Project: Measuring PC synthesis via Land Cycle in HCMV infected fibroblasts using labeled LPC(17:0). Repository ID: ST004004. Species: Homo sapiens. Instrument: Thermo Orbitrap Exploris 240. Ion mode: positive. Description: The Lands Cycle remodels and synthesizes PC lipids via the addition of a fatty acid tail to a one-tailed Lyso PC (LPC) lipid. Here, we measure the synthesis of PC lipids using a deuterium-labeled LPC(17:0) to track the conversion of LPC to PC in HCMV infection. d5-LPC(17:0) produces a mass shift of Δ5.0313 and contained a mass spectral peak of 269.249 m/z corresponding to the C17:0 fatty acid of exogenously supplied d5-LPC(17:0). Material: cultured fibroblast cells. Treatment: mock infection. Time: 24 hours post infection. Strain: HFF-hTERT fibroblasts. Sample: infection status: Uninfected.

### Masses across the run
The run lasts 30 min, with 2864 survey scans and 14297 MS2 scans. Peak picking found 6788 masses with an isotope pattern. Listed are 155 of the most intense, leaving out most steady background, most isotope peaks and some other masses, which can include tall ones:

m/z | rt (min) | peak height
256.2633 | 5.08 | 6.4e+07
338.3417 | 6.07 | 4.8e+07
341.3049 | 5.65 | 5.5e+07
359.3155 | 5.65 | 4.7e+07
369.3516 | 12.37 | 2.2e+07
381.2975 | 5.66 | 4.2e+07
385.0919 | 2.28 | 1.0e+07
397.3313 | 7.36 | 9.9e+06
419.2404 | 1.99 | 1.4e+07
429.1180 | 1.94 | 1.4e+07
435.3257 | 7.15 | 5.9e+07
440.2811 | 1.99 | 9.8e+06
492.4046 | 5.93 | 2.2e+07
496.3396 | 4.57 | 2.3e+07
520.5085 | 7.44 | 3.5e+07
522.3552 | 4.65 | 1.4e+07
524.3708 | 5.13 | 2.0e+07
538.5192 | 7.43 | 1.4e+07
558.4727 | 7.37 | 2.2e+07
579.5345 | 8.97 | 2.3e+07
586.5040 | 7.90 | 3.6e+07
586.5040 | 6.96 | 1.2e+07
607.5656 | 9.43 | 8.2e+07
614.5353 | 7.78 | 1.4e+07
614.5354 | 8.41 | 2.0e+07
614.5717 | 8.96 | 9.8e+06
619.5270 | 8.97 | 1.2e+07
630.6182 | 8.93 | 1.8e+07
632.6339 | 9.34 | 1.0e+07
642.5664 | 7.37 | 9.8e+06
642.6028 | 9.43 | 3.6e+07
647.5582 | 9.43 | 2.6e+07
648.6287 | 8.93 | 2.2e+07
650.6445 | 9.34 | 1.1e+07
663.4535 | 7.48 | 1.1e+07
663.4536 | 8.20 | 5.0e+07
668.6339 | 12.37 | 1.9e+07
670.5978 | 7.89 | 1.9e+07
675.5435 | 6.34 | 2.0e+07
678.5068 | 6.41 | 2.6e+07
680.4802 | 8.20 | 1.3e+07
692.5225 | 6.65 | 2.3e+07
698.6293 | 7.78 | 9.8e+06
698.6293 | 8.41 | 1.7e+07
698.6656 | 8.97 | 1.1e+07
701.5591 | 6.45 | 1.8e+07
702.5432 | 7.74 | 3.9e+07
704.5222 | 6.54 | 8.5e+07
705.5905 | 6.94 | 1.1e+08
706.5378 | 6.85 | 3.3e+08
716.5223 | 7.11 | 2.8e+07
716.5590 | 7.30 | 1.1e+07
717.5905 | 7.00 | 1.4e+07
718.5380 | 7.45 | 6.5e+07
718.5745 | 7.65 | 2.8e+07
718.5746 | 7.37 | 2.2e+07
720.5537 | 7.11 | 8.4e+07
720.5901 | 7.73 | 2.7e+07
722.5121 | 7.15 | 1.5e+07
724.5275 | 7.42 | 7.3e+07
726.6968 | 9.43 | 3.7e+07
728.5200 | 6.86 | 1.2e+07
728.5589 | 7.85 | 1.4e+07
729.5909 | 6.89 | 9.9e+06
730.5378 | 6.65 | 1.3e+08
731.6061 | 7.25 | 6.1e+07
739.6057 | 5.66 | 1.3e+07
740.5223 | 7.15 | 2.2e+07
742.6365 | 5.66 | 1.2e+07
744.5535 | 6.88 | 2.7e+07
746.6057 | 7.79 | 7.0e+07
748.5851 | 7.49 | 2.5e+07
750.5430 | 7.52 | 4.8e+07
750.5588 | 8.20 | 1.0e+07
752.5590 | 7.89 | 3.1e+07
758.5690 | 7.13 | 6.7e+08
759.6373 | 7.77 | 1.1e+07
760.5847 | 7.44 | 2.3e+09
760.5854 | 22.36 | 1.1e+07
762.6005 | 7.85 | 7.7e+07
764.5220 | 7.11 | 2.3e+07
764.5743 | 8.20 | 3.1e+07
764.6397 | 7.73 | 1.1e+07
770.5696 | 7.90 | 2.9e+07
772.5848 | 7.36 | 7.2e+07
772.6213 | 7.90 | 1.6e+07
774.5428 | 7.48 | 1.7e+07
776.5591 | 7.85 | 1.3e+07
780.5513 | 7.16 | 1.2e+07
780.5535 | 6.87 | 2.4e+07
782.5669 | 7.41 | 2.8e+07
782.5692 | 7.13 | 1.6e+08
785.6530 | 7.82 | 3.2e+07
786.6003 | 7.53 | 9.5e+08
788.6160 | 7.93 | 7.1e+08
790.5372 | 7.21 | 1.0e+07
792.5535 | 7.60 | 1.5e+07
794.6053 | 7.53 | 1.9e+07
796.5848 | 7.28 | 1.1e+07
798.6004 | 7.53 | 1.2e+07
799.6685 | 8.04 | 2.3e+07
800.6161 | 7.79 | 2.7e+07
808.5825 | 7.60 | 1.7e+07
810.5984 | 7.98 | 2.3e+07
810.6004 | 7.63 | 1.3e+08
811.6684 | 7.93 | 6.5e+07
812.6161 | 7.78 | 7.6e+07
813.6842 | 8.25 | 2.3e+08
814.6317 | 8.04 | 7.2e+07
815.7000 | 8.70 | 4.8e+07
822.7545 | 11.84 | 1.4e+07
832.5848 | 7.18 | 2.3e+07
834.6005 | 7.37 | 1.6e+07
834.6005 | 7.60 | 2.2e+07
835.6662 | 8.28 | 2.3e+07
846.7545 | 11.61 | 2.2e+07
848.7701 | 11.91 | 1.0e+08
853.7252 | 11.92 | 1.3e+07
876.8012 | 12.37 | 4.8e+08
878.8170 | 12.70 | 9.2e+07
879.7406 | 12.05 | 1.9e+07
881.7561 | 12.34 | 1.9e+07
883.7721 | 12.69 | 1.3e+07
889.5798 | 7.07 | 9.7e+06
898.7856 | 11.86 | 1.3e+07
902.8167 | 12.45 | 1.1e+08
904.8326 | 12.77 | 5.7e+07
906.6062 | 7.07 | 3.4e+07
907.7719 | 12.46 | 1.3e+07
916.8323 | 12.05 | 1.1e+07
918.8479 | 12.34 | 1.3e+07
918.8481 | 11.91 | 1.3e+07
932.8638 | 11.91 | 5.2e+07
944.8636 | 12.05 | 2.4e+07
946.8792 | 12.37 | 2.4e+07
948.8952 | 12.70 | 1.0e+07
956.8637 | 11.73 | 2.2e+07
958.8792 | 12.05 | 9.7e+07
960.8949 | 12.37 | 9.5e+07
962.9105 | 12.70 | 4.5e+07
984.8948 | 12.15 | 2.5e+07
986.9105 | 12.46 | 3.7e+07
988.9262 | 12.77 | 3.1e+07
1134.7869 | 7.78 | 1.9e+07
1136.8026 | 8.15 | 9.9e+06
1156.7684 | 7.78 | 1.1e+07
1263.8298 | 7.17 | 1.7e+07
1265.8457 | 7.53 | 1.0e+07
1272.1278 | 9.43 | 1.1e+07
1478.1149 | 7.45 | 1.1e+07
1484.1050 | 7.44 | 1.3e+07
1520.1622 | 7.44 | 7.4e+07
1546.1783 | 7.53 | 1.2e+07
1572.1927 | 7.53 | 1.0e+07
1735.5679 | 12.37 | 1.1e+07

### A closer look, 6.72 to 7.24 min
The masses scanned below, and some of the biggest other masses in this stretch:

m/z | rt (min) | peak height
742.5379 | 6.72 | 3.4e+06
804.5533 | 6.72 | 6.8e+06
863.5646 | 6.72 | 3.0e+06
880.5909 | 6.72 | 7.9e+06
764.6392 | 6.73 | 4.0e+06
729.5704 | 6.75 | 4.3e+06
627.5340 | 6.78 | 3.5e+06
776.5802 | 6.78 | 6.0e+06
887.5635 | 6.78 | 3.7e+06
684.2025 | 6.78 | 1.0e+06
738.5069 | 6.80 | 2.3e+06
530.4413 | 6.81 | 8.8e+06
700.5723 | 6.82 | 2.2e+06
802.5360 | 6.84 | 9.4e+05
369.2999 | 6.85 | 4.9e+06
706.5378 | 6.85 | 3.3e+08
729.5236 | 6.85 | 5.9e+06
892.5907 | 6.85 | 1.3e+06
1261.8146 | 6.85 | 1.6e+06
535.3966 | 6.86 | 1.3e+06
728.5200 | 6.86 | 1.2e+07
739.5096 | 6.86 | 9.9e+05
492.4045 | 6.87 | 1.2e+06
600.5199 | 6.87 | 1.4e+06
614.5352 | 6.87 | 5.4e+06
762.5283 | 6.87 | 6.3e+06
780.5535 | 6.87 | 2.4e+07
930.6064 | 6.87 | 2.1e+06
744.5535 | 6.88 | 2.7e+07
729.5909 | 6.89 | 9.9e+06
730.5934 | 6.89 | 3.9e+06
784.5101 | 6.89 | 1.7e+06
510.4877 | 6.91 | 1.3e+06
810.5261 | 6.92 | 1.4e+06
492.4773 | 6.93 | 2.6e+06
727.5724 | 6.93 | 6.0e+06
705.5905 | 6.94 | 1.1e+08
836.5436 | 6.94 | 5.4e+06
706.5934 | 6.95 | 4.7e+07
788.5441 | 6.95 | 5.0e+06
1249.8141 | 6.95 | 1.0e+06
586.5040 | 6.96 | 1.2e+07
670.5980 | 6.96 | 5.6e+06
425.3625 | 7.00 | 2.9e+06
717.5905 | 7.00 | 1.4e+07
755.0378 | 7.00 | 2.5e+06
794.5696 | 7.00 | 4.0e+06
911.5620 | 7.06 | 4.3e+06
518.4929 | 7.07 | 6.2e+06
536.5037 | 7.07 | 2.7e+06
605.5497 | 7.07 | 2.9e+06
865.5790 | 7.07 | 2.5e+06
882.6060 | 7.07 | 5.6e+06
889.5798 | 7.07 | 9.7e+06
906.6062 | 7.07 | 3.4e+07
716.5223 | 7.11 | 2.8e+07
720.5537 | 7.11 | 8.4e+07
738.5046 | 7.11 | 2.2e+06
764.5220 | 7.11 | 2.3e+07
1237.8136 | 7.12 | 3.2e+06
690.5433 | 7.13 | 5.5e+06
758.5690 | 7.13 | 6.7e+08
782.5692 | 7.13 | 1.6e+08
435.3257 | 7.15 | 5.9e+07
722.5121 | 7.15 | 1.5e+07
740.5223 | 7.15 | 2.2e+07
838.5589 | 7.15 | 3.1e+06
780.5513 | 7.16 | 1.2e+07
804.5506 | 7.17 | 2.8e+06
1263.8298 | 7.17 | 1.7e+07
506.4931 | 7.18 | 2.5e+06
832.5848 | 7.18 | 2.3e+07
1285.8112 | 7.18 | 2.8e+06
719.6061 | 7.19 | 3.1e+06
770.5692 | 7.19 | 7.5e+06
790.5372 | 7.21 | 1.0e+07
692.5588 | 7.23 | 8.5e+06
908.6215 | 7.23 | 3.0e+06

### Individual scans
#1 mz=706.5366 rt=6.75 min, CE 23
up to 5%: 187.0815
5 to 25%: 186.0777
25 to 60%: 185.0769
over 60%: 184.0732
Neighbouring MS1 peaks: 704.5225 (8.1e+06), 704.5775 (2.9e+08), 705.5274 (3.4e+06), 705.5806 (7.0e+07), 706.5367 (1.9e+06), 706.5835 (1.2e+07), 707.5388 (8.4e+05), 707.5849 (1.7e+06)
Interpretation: [M+H]+ of PC 30:0, C38H76NO8P.
Peak assignments:
  184.0732 = C5H15NO4P+

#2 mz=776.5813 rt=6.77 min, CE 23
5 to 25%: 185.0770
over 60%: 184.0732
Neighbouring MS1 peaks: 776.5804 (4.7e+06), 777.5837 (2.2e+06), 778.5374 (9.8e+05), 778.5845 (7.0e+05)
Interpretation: Tentatively the lipid PC 34:1;O (C42H82NO9P, [M+H]+). This scan alone may not settle the call.
Peak assignments:
  184.0732 = C5H15NO4P+

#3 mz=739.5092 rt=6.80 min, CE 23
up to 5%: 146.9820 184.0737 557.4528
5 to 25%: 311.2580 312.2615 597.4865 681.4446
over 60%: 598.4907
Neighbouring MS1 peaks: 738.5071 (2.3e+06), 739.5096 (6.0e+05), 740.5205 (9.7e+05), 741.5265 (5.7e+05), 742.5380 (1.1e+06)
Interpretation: Composition C41H73NO8P+; not identified further. The selected precursor is its M+1 isotope peak.

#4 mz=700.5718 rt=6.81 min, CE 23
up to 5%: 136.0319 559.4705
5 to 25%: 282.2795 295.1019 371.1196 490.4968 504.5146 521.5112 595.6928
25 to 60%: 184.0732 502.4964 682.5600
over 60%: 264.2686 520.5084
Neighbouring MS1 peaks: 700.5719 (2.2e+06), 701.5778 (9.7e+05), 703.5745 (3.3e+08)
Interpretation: The fragments point to hexosylceramide: HexCer 18:1;O2/16:0, C40H77NO8, [M+H]+.
Peak assignments:
  264.2686 = C18H34N+
  282.2795 = C18H36NO+
  490.4968 = C33H64NO+
  504.5146 = C34H66NO+ (loss of C6H12O7)
  520.5084 = C34H66NO2+ (loss of C6H12O6)
  682.5600 = C40H76NO7+ (loss of H2O)

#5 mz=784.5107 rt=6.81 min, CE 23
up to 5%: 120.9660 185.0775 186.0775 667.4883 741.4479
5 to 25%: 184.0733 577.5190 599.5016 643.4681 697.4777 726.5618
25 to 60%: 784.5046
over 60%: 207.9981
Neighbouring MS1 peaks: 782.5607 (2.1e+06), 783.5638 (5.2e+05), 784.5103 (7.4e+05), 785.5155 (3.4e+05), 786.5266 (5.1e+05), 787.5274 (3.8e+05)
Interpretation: C40H76NNaO10P+; most likely C40H76NO10P as [M+Na]+. No structure assigned. Likely class: Glycerophospholipids.
Peak assignments:
  207.9981 = C3H8NNaO6P+
  577.5190 = C37H69O4+
  697.4777 = C37H71NaO8P+ (loss of C3H5NO2)
  784.5046 = C40H76NNaO10P+ (precursor)

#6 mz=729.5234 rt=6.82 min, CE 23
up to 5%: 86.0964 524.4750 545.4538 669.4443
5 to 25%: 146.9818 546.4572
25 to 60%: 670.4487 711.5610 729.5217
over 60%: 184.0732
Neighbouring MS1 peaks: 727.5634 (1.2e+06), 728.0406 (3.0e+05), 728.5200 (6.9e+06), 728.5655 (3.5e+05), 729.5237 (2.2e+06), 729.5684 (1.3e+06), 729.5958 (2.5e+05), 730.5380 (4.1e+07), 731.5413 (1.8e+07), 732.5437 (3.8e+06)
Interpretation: Best ion formula, uncertain: C38H76NNaO8P+. Likely class: Glycerophospholipids. The selected precursor is its M+1 isotope peak.

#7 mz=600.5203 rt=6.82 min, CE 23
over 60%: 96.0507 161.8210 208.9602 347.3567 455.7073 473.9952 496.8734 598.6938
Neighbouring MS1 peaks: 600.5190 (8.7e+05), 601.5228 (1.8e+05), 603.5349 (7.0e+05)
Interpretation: Likely inorganic or metal-containing ion.

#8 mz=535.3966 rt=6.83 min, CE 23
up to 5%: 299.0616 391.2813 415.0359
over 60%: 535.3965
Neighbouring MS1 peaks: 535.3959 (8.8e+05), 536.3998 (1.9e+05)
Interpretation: Composition C30H56NaO6+; not identified further. Another ion of the same compound would help confirm this.

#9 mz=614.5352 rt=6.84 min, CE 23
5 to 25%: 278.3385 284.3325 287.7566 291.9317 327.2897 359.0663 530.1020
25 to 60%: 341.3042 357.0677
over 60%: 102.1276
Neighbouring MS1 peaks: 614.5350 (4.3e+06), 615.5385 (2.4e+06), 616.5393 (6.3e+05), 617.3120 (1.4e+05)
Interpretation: Best ion formula, uncertain: C36H72NO6+.
Peak assignments:
  327.2897 = C20H39O3+
  341.3042 = C21H41O3+

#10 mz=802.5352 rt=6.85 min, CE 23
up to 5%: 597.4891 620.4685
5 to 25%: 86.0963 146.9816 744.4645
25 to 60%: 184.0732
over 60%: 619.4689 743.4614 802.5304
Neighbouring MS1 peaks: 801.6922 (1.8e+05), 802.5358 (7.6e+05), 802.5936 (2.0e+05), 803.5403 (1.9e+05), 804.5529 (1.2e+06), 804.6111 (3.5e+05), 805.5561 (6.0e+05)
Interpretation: [M+Na]+ of C44H78NO8P. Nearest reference: PC 36:5; the fit is partial. Belongs to phosphatidylcholine.
Peak assignments:
  146.9816 = C2H5NaO4P+
  743.4614 = C41H69NaO8P+ (loss of C3H9N)
  802.5304 = C44H78NNaO8P+ (precursor)

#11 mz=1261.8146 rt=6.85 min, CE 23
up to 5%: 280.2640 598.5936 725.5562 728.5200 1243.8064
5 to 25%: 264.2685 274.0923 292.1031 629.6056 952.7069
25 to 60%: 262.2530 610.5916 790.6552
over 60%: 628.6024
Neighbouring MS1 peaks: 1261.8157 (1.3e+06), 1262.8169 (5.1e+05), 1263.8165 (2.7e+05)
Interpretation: Composition C65H117N2O21+; not identified further. Some main peaks are unassigned, so the spectrum may be mixed.

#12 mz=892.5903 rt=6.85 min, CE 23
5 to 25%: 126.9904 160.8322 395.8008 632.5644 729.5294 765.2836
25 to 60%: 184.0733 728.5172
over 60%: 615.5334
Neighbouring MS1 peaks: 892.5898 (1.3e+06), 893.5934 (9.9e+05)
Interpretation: The ion is best explained as C46H87NO13P+.
Peak assignments:
  126.9904 = C4HNO4+•
  184.0733 = C5H15NO4P+
  615.5334 = C40H71O4+

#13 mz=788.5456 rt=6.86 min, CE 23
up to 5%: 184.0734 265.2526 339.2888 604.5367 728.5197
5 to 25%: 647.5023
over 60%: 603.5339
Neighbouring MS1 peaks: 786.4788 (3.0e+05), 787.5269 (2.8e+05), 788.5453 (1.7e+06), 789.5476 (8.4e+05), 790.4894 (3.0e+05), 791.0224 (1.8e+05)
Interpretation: Level 3: PS 36:2 | C42H78NO10P | [M+H]+. Only the total of carbons and double bonds is known.
Peak assignments:
  603.5339 = C39H71O4+ (loss of C3H8NO6P)
  647.5023 = C36H72O7P+ (loss of C6H7NO3)

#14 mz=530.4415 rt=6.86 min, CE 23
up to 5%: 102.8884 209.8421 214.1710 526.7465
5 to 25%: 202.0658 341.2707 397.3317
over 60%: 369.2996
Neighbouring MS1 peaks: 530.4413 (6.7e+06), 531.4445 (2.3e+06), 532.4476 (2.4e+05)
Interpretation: Best ion formula, uncertain: C30H60NO6+.
Peak assignments:
  369.2996 = C22H41O4+ (loss of C8H19NO2)
  397.3317 = C24H45O4+ (loss of C6H15NO2)

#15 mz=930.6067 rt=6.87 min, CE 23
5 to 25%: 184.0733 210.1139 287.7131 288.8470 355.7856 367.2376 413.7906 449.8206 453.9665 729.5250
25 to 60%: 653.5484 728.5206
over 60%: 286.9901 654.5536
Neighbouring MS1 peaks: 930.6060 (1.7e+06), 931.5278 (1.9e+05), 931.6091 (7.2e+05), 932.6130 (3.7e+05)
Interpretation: Best ion formula, uncertain: C49H89NO13P+. This scan alone may not settle the call.
Peak assignments:
  184.0733 = C5H15NO4P+
  728.5206 = C40H75NO8P+

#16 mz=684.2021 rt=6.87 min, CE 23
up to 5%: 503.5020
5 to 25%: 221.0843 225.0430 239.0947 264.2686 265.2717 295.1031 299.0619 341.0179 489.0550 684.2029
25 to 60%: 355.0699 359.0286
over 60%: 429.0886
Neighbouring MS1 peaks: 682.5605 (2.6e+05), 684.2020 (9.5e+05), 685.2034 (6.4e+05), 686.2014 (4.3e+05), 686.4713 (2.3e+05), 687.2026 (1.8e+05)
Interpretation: Likely siloxane background ion.

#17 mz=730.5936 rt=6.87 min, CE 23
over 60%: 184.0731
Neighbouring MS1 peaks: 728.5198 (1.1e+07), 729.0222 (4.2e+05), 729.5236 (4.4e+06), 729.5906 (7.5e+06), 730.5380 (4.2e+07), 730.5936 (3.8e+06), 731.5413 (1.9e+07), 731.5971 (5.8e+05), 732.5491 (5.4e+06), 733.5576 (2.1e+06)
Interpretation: [M+H]+ of SM 36:2;O2, C41H81N2O6P. The selected precursor is its M+1 isotope peak. The spectrum may be mixed.

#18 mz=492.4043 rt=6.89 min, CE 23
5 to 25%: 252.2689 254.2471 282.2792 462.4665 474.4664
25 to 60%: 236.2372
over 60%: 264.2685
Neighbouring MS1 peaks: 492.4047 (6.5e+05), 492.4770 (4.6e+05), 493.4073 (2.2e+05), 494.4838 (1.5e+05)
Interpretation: Best ion formula, uncertain: C30H54NO4+.
Peak assignments:
  236.2372 = C16H30N+
  252.2689 = C17H34N+
  254.2471 = C16H32NO+
  264.2685 = C18H34N+
  282.2792 = C18H36NO+

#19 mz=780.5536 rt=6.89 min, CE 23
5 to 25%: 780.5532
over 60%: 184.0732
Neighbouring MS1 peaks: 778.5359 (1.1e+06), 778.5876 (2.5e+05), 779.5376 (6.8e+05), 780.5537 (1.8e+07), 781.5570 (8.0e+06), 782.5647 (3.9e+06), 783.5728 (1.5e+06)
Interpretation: Comes out with scan 10, and together they fit one molecule, C44H78NO8P, as [M+Na]+ there and [M+H]+ here. That would make the ion C44H79NO8P+.
Peak assignments:
  184.0732 = C5H15NO4P+
  780.5532 = C44H79NO8P+ (precursor)

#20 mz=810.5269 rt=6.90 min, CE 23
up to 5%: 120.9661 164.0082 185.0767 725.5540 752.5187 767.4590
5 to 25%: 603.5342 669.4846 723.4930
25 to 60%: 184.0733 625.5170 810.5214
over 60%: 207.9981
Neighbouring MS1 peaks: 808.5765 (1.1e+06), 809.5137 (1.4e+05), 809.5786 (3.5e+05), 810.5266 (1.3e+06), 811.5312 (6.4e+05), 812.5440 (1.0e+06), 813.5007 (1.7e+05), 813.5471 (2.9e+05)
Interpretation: Appears at about the same time as scan 13, and together they fit one molecule, C42H78NO10P, as [M+H]+ there and [M+Na]+ here. Likely the lipid PS 36:2 (C42H78NO10P, [M+Na]+). Another ion of the same compound would help confirm this.
Peak assignments:
  207.9981 = C3H8NNaO6P+
  603.5342 = C39H71O4+
  723.4930 = C39H73NaO8P+ (loss of C3H5NO2)
  810.5214 = C42H78NNaO10P+ (precursor)

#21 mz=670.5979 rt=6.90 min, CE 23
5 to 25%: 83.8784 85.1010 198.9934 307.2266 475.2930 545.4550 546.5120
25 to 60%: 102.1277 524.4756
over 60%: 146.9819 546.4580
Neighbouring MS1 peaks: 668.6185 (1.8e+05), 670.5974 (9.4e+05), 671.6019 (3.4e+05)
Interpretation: Best ion formula, uncertain: C40H80NO6+. This scan alone may not settle the call.

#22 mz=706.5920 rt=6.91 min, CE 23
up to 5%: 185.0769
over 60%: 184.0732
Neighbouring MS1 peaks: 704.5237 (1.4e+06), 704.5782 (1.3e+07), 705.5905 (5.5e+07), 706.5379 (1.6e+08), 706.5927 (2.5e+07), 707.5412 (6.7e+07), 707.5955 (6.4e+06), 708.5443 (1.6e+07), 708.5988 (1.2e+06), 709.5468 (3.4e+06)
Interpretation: Likely the lipid SM 34:0;O2 (C39H81N2O6P, [M+H]+). The selected precursor is its M+1 isotope peak. The spectrum may be mixed.

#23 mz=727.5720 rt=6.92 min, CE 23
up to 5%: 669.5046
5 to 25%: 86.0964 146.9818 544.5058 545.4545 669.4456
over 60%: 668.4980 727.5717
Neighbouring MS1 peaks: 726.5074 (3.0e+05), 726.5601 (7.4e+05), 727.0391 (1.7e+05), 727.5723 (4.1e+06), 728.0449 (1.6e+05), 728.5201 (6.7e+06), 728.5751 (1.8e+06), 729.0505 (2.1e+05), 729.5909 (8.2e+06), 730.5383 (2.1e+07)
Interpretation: C39H81N2NaO6P+; most likely C39H81N2O6P as [M+Na]+. No structure assigned.
Peak assignments:
  86.0964 = C5H12N+
  146.9818 = C2H5NaO4P+
  544.5058 = C34H67NNaO2+ (loss of C5H14NO4P)
  668.4980 = C36H72NNaO6P+ (loss of C3H9N)
  727.5717 = C39H81N2NaO6P+ (precursor)

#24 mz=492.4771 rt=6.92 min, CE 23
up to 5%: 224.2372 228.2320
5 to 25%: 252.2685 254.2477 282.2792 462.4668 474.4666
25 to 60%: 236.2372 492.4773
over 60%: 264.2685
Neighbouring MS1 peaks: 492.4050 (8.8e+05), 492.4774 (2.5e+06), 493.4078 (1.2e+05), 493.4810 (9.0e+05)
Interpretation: Composition C32H62NO2+; not identified further. Likely class: Sphingolipids.
Peak assignments:
  236.2372 = C16H30N+
  252.2685 = C17H34N+
  254.2477 = C16H32NO+
  264.2685 = C18H34N+
  282.2792 = C18H36NO+
  462.4668 = C31H60NO+ (loss of CH2O)
  474.4666 = C32H60NO+ (loss of H2O)
  492.4773 = C32H62NO2+ (precursor)

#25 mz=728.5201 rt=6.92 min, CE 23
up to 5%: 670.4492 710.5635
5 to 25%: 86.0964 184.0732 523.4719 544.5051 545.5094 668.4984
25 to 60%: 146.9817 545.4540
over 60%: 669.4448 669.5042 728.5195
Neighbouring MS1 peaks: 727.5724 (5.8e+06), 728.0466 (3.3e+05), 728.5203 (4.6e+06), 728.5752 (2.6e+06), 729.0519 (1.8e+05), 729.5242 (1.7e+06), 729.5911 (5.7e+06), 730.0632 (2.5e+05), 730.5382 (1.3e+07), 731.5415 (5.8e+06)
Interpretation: Elutes with scan 1, and the two masses fit one molecule, C38H76NO8P, as [M+H]+ there and [M+Na]+ here. So this ion is probably C38H76NNaO8P+.
Peak assignments:
  86.0964 = C5H12N+
  146.9817 = C2H5NaO4P+
  523.4719 = C33H63O4+
  544.5051 = C34H67NNaO2+ (loss of C4H9O6P)
  545.4540 = C33H62NaO4+ (loss of C5H14NO4P)
  668.4984 = C36H72NNaO6P+ (loss of C2H4O2)
  669.4448 = C35H67NaO8P+ (loss of C3H9N)
  728.5195 = C38H76NNaO8P+ (precursor)

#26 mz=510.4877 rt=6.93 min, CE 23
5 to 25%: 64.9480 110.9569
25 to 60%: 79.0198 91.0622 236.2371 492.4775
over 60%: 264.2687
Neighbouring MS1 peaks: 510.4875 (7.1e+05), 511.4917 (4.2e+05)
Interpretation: C32H64NO3+; most likely C32H63NO3 as [M+H]+. No structure assigned. Likely class: Sphingolipids.
Peak assignments:
  236.2371 = C16H30N+
  264.2687 = C18H34N+
  492.4775 = C32H62NO2+ (loss of H2O)

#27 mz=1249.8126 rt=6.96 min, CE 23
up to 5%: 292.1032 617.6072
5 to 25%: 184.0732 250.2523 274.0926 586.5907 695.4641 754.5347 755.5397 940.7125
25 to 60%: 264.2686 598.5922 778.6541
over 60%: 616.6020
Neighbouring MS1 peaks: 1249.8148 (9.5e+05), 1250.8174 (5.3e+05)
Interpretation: Composition C64H117N2O21+; not identified further.

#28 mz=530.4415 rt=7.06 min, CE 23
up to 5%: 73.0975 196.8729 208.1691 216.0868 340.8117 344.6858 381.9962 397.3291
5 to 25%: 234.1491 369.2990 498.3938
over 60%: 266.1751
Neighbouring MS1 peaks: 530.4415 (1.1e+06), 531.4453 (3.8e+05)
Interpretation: Best ion formula, uncertain: C30H60NO6+.
Peak assignments:
  208.1691 = C13H22NO+
  234.1491 = C14H20NO2+
  266.1751 = C15H24NO3+
  369.2990 = C22H41O4+ (loss of C8H19NO2)

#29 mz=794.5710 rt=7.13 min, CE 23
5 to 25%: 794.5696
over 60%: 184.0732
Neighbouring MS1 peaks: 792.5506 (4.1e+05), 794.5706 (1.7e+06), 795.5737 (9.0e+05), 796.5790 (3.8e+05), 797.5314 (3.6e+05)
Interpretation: C45H81NO8P+; most likely C45H80NO8P as [M+H]+. No structure assigned. Likely class: Glycerophospholipids. This scan alone may not settle the call.
Peak assignments:
  184.0732 = C5H15NO4P+
  794.5696 = C45H81NO8P+ (precursor)

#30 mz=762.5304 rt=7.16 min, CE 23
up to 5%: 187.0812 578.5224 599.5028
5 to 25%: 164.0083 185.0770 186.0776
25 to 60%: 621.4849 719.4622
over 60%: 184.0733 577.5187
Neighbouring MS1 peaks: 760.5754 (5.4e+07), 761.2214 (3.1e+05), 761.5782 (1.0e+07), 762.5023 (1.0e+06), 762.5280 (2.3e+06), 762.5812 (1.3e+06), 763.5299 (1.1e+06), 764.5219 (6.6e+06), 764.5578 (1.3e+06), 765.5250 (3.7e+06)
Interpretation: This mass peaks at the same time as that of scan 5, and together they fit one molecule, C40H76NO10P, as [M+Na]+ there and [M+H]+ here. [M+H]+ of PS 34:1, C40H76NO10P (rule-based lipid annotation). Sum composition; the individual chains are not resolved.
Peak assignments:
  577.5187 = C37H69O4+ (loss of C3H8NO6P)
  621.4849 = C34H70O7P+ (loss of C6H7NO3)

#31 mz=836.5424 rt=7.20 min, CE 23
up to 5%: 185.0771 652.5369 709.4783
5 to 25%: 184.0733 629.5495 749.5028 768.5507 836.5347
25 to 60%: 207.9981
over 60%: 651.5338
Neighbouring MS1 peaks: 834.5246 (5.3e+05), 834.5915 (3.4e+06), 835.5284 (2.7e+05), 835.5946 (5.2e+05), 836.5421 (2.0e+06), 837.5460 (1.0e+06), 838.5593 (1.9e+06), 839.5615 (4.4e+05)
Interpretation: C46H79NO10P+; most likely C46H78NO10P as [M+H]+. No structure assigned. Likely class: Glycerophospholipids.
Peak assignments:
  184.0733 = C5H15NO4P+
  629.5495 = C41H73O4+
  836.5347 = C46H79NO10P+ (precursor)

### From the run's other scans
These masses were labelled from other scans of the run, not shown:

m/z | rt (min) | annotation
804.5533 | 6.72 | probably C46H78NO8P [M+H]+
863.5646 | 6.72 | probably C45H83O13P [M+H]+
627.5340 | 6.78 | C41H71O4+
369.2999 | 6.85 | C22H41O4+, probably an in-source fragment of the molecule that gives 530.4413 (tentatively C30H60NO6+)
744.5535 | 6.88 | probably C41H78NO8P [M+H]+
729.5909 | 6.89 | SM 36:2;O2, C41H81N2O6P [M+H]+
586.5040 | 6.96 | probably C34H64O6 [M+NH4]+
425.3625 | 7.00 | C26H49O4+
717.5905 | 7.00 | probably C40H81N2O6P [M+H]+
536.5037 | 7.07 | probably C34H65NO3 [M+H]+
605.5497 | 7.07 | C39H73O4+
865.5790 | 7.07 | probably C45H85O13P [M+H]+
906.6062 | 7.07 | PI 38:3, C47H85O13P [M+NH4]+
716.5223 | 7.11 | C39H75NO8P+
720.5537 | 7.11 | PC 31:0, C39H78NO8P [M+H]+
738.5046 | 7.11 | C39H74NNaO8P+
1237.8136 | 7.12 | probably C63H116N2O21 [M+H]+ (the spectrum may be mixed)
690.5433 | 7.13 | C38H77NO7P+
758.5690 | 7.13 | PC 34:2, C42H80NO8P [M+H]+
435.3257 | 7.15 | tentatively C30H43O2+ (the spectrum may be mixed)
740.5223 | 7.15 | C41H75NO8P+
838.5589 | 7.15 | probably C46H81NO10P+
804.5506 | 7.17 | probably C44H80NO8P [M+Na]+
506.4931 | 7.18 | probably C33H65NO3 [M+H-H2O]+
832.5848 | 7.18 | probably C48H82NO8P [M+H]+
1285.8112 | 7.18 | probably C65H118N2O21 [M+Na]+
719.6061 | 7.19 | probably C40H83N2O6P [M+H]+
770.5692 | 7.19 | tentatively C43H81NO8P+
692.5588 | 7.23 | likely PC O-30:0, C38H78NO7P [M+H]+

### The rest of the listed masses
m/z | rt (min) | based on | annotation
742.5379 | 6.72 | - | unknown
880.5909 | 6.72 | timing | probably [M+NH4]+ of the molecule that gives 863.5646 (C45H83O13P)
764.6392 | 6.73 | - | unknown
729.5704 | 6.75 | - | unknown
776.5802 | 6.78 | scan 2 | tentatively PC 34:1;O, C42H82NO9P [M+H]+
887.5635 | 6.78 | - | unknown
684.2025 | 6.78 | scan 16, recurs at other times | probably a siloxane background ion (perhaps background, or a peak's tail)
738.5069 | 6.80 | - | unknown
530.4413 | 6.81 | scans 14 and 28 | tentatively C30H60NO6+
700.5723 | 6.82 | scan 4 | HexCer 18:1;O2/16:0, C40H77NO8 [M+H]+
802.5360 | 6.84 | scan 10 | tentatively PC 36:5 or an isomer, C44H78NO8P [M+Na]+
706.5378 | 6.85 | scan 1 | PC 30:0, C38H76NO8P [M+H]+
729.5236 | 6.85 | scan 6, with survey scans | probably an isotope peak of 728.5200
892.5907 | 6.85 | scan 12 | C46H87NO13P+
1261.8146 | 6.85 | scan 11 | probably C65H117N2O21+ (the spectrum may be mixed)
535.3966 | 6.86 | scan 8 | probably C30H56NaO6+
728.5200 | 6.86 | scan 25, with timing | probably [M+Na]+ of the molecule that gives 706.5378 (PC 30:0)
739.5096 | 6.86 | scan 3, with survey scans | probably an isotope peak of 738.5069
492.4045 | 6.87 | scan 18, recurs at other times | tentatively C30H54NO4+ (perhaps background, or a peak's tail)
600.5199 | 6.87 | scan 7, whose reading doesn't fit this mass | unknown
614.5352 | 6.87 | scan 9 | tentatively C36H72NO6+
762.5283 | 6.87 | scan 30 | PS 34:1, C40H76NO10P [M+H]+
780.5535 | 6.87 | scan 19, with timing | probably [M+H]+ of the molecule that gives 802.5360 (tentatively PC 36:5 or an isomer)
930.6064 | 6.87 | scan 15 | tentatively C49H89NO13P+
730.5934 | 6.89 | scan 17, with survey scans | probably an isotope peak of 729.5909
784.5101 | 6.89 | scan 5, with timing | probably [M+Na]+ of the molecule that gives 762.5283 (PS 34:1)
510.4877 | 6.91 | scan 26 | probably C32H63NO3 [M+H]+
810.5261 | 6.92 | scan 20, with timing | probably [M+Na]+ of the molecule that gives 788.5441 (PS 36:2)
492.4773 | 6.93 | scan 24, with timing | probably [M+H-H2O]+ of the molecule that gives 510.4877 (C32H63NO3)
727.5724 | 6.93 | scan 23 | probably C39H81N2O6P [M+Na]+
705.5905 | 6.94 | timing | probably [M+H]+ of the molecule that gives 727.5724 (C39H81N2O6P)
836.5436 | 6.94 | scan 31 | probably C46H78NO10P [M+H]+
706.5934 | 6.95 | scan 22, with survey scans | probably an isotope peak of 705.5905
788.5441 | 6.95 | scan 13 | PS 36:2, C42H78NO10P [M+H]+
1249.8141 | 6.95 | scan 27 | probably C64H117N2O21+
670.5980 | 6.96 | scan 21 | tentatively C40H80NO6+
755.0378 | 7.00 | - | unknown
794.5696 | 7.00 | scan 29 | probably C45H80NO8P [M+H]+
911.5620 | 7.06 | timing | probably [M+Na]+ of the molecule that gives 906.6062 (PI 38:3)
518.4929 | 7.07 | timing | probably [M+H-H2O]+ of the molecule that gives 536.5037 (C34H65NO3)
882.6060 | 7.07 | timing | probably [M+NH4]+ of the molecule that gives 865.5790 (C45H85O13P)
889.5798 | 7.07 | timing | probably [M+H]+ of the molecule that gives 906.6062 (PI 38:3)
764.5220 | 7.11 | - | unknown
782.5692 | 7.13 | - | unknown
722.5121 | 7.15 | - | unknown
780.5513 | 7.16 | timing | probably [M+Na]+ of the molecule that gives 758.5690 (PC 34:2)
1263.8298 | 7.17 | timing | probably [M+H]+ of the molecule that gives 1285.8112 (C65H118N2O21)
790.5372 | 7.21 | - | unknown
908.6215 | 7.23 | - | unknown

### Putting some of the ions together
- At 6.72 min, 2 masses probably come from one molecule, C45H83O13P: 863.5646 [M+H]+ and 880.5909 [M+NH4]+.
- At 6.84 min, 2 masses probably come from one molecule, tentatively PC 36:5 or an isomer (C44H78NO8P): 802.5360 [M+Na]+ and 780.5535 [M+H]+.
- At 6.85 min, 2 masses probably come from one molecule, PC 30:0 (C38H76NO8P): 706.5378 [M+H]+ and 728.5200 [M+Na]+.
- At 6.87 min, 2 masses probably come from one molecule, PS 34:1 (C40H76NO10P): 762.5283 [M+H]+ and 784.5101 [M+Na]+.
- At 6.91 min, 2 masses probably come from one molecule, C32H63NO3: 510.4877 [M+H]+ and 492.4773 [M+H-H2O]+.
- At 6.93 min, 2 masses probably come from one molecule, C39H81N2O6P: 727.5724 [M+Na]+ and 705.5905 [M+H]+.
- At 6.95 min, 2 masses probably come from one molecule, PS 36:2 (C42H78NO10P): 788.5441 [M+H]+ and 810.5261 [M+Na]+.
- At 7.07 min, 3 masses probably come from one molecule, PI 38:3 (C47H85O13P): 906.6062 [M+NH4]+, 889.5798 [M+H]+ and 911.5620 [M+Na]+.
- At 7.07 min, 2 masses probably come from one molecule, C34H65NO3: 536.5037 [M+H]+ and 518.4929 [M+H-H2O]+.
- At 7.07 min, 2 masses probably come from one molecule, C45H85O13P: 865.5790 [M+H]+ and 882.6060 [M+NH4]+.
- At 7.13 min, 2 masses probably come from one molecule, PC 34:2 (C42H80NO8P): 758.5690 [M+H]+ and 780.5513 [M+Na]+.
- At 7.18 min, 2 masses probably come from one molecule, C65H118N2O21: 1285.8112 [M+Na]+ and 1263.8298 [M+H]+.